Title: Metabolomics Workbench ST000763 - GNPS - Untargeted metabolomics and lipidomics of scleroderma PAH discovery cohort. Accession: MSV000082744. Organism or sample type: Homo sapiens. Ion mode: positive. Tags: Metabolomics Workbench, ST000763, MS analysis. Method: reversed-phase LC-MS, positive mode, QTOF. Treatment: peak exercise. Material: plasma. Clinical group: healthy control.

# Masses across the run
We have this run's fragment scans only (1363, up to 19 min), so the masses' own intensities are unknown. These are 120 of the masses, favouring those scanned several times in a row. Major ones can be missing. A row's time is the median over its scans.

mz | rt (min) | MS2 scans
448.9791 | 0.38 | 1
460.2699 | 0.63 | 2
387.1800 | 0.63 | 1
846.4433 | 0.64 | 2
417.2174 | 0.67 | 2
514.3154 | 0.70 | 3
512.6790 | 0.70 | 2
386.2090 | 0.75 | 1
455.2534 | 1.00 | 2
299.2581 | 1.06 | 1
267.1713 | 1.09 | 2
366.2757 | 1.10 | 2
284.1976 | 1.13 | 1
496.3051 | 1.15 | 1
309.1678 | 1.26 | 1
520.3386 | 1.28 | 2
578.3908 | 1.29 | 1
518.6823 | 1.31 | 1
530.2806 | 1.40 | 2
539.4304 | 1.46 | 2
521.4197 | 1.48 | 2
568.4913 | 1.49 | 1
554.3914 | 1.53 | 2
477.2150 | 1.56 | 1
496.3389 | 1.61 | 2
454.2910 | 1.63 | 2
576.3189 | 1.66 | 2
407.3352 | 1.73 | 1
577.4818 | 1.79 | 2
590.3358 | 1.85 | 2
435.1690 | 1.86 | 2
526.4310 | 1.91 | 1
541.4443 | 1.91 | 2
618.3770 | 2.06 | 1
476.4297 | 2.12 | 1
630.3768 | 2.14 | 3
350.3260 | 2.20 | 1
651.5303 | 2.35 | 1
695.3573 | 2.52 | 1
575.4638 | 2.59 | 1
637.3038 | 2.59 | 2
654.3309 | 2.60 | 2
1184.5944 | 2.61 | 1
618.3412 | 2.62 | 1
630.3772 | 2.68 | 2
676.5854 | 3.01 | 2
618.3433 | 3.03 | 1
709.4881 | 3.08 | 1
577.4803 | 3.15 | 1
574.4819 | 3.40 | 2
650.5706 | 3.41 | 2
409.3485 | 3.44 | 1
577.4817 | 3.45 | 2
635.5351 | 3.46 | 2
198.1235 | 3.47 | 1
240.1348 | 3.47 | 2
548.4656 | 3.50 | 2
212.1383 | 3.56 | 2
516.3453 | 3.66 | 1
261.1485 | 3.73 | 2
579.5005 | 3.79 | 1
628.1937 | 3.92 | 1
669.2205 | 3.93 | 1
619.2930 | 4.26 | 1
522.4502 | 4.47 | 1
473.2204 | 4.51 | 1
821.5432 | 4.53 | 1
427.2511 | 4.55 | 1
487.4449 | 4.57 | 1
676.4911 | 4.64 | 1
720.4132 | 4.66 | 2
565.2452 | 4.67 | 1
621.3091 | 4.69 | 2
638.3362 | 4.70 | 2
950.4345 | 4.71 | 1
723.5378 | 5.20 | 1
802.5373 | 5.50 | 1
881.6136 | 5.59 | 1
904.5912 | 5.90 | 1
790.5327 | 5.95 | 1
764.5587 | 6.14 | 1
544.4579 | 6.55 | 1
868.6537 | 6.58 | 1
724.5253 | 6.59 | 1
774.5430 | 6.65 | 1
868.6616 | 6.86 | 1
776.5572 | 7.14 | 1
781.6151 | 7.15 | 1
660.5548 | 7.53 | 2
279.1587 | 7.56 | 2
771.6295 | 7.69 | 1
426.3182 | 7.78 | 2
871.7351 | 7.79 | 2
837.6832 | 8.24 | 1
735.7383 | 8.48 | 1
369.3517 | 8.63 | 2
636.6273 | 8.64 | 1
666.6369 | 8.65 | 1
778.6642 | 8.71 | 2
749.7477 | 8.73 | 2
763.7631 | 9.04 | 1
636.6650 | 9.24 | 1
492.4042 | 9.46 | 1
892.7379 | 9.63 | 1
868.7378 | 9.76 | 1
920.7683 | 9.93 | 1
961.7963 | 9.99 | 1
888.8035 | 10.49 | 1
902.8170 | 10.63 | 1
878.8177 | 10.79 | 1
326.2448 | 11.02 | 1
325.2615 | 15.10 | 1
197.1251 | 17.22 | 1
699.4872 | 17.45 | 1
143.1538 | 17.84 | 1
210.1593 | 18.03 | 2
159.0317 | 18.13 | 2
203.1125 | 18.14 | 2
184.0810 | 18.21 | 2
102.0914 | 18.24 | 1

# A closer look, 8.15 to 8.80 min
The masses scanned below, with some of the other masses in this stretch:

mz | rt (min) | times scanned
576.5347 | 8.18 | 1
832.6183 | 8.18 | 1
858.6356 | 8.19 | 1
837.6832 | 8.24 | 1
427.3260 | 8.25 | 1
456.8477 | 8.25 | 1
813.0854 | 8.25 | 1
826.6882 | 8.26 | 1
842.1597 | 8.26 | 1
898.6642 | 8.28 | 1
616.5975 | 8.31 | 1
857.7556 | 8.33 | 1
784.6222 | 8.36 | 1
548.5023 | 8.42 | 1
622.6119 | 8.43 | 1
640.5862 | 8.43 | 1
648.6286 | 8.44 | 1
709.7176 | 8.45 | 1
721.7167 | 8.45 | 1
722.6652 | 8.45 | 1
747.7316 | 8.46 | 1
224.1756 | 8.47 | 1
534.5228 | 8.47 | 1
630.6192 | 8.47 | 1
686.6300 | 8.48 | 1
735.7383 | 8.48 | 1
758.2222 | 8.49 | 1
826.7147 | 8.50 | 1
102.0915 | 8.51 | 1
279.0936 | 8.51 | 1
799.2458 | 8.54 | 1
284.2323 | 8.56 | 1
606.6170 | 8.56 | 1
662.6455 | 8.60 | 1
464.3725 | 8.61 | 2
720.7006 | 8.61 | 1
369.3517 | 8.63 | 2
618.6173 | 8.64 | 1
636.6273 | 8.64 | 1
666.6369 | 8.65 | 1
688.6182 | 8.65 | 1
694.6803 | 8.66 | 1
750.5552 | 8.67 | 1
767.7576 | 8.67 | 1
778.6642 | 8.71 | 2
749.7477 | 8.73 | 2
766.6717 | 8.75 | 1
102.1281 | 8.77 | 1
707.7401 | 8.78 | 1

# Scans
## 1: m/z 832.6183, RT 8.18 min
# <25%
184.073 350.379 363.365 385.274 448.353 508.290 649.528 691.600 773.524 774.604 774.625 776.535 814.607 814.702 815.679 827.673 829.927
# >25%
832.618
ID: Composition C49H87NO7P+; not identified further. (p = 0.98). Class: Glycerophospholipids.
Annotated peaks: 832.618: precursor; 814.607: C49H85NO6P+; 448.353: C24H51NO4P+; 363.365: C25H47O+; 184.073: C5H15NO4P+

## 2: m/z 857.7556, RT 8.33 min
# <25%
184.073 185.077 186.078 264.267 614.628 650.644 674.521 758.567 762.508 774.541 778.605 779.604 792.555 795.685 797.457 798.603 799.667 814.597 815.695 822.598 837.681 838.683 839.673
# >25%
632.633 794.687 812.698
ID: C50H101N2O8+; most likely C50H97NO8 as [M+NH4]+. No structure assigned. (p = 0.90). Class: Sphingolipids.
Annotated peaks: 812.698: C48H94NO8+; 794.687: C48H92NO7+; 650.644: C42H84NO3+; 632.633: C42H82NO2+; 264.267: C18H34N+

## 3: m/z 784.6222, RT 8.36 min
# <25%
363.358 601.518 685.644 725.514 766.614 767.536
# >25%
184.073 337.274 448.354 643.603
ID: Composition C45H87NO7P+; not identified further. (p = 0.97). Class: Glycerophospholipids.
Annotated peaks: 766.614: C45H85NO6P+; 643.603: C43H79O3+; 601.518: C39H69O4+; 448.354: C24H51NO4P+; 337.274: C21H37O3+; 184.073: C5H15NO4P+

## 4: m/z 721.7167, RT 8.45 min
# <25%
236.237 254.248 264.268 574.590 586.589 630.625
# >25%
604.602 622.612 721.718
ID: Formula candidates: C46H93N2O3+ 0.35.

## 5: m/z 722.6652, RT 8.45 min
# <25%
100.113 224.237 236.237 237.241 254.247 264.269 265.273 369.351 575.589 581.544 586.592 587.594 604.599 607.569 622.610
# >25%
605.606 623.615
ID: Ion formula probably C45H88NO5+. (p = 0.57).
Annotated peaks: 623.615: C44H79O+; 622.610: C40H80NO3+; 605.606: C44H77+; 604.599: C40H78NO2+; 236.237: C16H30N+

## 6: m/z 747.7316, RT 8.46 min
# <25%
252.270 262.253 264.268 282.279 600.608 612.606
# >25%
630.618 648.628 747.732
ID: Tentatively the lipid Cer 48:3;O2 (C48H91NO3, [M+NH4]+). (p = 0.64).
Annotated peaks: 747.732: precursor; 648.628: C42H82NO3+; 630.618: C42H80NO2+; 264.268: C18H34N+

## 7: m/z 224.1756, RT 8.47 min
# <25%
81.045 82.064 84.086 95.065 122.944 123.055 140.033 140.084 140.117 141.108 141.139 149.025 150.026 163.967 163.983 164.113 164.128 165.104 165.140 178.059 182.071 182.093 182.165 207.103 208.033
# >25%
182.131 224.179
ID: Losses from the precursor: C2H2O to 182.165. Low-mass fragments fit 141.139 C8H17N2+.

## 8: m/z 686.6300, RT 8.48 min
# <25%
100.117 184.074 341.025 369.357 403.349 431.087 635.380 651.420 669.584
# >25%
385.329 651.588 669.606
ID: Formula candidates: C41H84NO6+ 0.89. The first would be C41H80O6 as [M+NH4]+. Assuming C41H84NO6+: assigned ions: 669.606 C41H81O6+, 651.588 C41H79O5+, 385.329 C23H45O4+. Losses from the precursor: NH3 to 669.606.

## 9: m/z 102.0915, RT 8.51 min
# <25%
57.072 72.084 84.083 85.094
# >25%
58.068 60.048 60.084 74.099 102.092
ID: Ion formula probably C5H12NO+.

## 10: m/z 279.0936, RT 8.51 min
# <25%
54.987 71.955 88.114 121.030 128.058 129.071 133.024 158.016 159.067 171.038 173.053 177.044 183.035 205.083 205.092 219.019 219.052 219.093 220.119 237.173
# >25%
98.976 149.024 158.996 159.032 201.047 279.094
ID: Composition C18H16OP+; not identified further. Much of the strong signal is not assigned to this ion.

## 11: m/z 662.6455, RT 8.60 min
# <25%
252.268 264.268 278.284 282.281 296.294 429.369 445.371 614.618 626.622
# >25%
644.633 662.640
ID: Tentatively the lipid Cer 43:2;O2 (C43H83NO3, [M+H]+). (p = 0.58).
Annotated peaks: 662.640: precursor; 644.633: C43H82NO2+; 626.622: C43H80NO+; 278.284: C19H36N+; 264.268: C18H34N+

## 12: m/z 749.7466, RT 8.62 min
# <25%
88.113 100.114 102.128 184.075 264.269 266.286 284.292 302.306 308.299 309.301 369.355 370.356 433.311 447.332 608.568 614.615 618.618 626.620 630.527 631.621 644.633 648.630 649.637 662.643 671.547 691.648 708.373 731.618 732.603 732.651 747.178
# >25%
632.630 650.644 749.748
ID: Tentatively the lipid Cer 48:2;O2 (C48H93NO3, [M+NH4]+). A better scan would help confirm this. (p = 0.70).
Annotated peaks: 749.748: precursor; 662.643: C43H84NO3+; 650.644: C42H84NO3+; 632.630: C42H82NO2+; 264.269: C18H34N+; 88.113: C5H14N+

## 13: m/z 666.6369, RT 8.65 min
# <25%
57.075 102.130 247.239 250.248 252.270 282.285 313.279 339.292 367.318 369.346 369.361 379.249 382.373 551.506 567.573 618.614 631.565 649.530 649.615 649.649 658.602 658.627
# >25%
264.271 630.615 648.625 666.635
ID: Lipid Cer 42:1;O3 (C42H83NO4, [M+H]+); chains and positions are not fixed. (p = 0.96).
Annotated peaks: 666.635: precursor; 648.625: C42H82NO3+; 630.615: C42H80NO2+; 618.614: C41H80NO2+; 551.506: C35H67O4+; 339.292: C21H39O3+; 252.270: C17H34N+

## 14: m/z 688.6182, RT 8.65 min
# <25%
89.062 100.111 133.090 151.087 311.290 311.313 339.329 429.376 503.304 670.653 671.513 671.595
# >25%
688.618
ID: Elutes with scan 13, and together they fit one molecule, C42H83NO4, as [M+H]+ there and [M+Na]+ here. So this ion is probably C42H83NNaO4+.

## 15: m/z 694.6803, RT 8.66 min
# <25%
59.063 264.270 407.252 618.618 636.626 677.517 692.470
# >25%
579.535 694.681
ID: Reads as inorganic or metal-containing ion. (p = 0.80)

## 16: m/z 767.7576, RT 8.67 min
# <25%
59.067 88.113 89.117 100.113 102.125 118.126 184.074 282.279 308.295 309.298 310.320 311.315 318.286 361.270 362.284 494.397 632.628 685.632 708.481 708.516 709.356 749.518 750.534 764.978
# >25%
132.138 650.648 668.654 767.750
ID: Low-mass fragments fit 132.138 C7H18NO+, 88.113 C5H14N+.

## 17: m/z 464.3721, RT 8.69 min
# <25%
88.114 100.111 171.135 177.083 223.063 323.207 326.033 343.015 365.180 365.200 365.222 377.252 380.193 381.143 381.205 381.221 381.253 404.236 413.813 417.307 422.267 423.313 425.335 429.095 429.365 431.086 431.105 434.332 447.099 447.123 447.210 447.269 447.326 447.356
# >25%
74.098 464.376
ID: Ion formula probably C28H50NO4+. A better scan would help confirm this.

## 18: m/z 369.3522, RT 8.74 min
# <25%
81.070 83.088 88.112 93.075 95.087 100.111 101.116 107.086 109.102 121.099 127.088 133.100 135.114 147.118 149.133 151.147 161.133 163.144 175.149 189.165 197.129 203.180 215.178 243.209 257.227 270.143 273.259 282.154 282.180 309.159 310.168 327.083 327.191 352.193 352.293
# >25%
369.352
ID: Composition C27H45+; not identified further.

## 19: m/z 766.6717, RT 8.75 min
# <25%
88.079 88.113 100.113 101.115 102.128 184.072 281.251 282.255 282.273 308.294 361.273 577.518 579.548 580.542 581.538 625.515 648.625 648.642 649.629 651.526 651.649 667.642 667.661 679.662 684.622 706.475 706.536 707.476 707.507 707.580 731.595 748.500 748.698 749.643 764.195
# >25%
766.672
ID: Low-mass fragments fit 102.128 C6H16N+, 88.113 C5H14N+.

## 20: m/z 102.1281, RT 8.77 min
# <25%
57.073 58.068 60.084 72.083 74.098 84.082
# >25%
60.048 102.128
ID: Ion formula probably C6H16N+.

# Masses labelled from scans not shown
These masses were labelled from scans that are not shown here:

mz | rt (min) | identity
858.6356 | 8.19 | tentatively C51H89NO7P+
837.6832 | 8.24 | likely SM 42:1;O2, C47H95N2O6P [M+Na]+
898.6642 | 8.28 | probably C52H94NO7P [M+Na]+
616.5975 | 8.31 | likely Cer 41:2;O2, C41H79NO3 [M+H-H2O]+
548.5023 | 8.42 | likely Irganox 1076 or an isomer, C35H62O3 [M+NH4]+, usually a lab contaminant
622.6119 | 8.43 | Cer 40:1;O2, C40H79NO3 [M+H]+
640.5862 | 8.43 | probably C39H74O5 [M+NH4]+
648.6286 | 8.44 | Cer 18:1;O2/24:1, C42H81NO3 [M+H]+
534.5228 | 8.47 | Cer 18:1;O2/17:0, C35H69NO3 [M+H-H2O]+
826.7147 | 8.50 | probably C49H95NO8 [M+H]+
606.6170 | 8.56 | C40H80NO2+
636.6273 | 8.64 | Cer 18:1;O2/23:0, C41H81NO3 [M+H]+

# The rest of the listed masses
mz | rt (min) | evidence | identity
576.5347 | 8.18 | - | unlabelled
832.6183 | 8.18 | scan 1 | C49H87NO7P+
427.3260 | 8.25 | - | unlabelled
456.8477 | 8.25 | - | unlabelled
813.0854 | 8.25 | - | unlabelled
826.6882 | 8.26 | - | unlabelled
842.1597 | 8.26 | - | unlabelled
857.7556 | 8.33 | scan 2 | probably C50H97NO8 [M+NH4]+
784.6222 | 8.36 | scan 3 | C45H87NO7P+
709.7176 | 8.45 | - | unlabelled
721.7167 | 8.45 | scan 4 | unlabelled
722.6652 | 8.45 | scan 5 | tentatively C45H88NO5+
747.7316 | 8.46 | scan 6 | tentatively Cer 48:3;O2, C48H91NO3 [M+NH4]+
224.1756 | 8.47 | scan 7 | unlabelled
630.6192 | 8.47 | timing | probably [M+H-H2O]+ of the molecule that gives 648.6286 (Cer 18:1;O2/24:1)
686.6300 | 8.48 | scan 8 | unlabelled
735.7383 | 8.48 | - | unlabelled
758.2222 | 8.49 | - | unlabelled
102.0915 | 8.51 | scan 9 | tentatively C5H12NO+
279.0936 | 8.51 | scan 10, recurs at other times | probably C18H16OP+ (the spectrum may be mixed) (perhaps background, or a peak's tail)
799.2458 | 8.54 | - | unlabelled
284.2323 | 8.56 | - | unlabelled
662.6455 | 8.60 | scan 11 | tentatively Cer 43:2;O2, C43H83NO3 [M+H]+
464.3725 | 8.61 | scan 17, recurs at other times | tentatively C28H50NO4+ (perhaps background, or a peak's tail)
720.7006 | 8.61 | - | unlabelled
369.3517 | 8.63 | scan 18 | probably C27H45+
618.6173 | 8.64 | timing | probably [M+H-H2O]+ of the molecule that gives 636.6273 (Cer 18:1;O2/23:0)
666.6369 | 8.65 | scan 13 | Cer 42:1;O3, C42H83NO4 [M+H]+
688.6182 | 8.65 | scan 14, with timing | probably [M+Na]+ of the molecule that gives 666.6369 (Cer 42:1;O3)
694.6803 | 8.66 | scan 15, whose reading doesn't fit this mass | unlabelled
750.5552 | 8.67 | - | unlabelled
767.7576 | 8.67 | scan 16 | unlabelled
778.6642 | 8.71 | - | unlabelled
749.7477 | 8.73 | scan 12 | tentatively Cer 48:2;O2, C48H93NO3 [M+NH4]+
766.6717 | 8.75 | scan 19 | unlabelled
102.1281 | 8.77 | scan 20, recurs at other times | tentatively C6H16N+ (perhaps background, or a peak's tail)
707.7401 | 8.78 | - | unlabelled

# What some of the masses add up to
- At 8.44 min, 2 masses probably come from one molecule, Cer 18:1;O2/24:1 (C42H81NO3): 648.6286 [M+H]+ and 630.6192 [M+H-H2O]+.
- At 8.64 min, 2 masses probably come from one molecule, Cer 18:1;O2/23:0 (C41H81NO3): 636.6273 [M+H]+ and 618.6173 [M+H-H2O]+.
- At 8.65 min, 2 masses probably come from one molecule, Cer 42:1;O3 (C42H83NO4): 666.6369 [M+H]+ and 688.6182 [M+Na]+.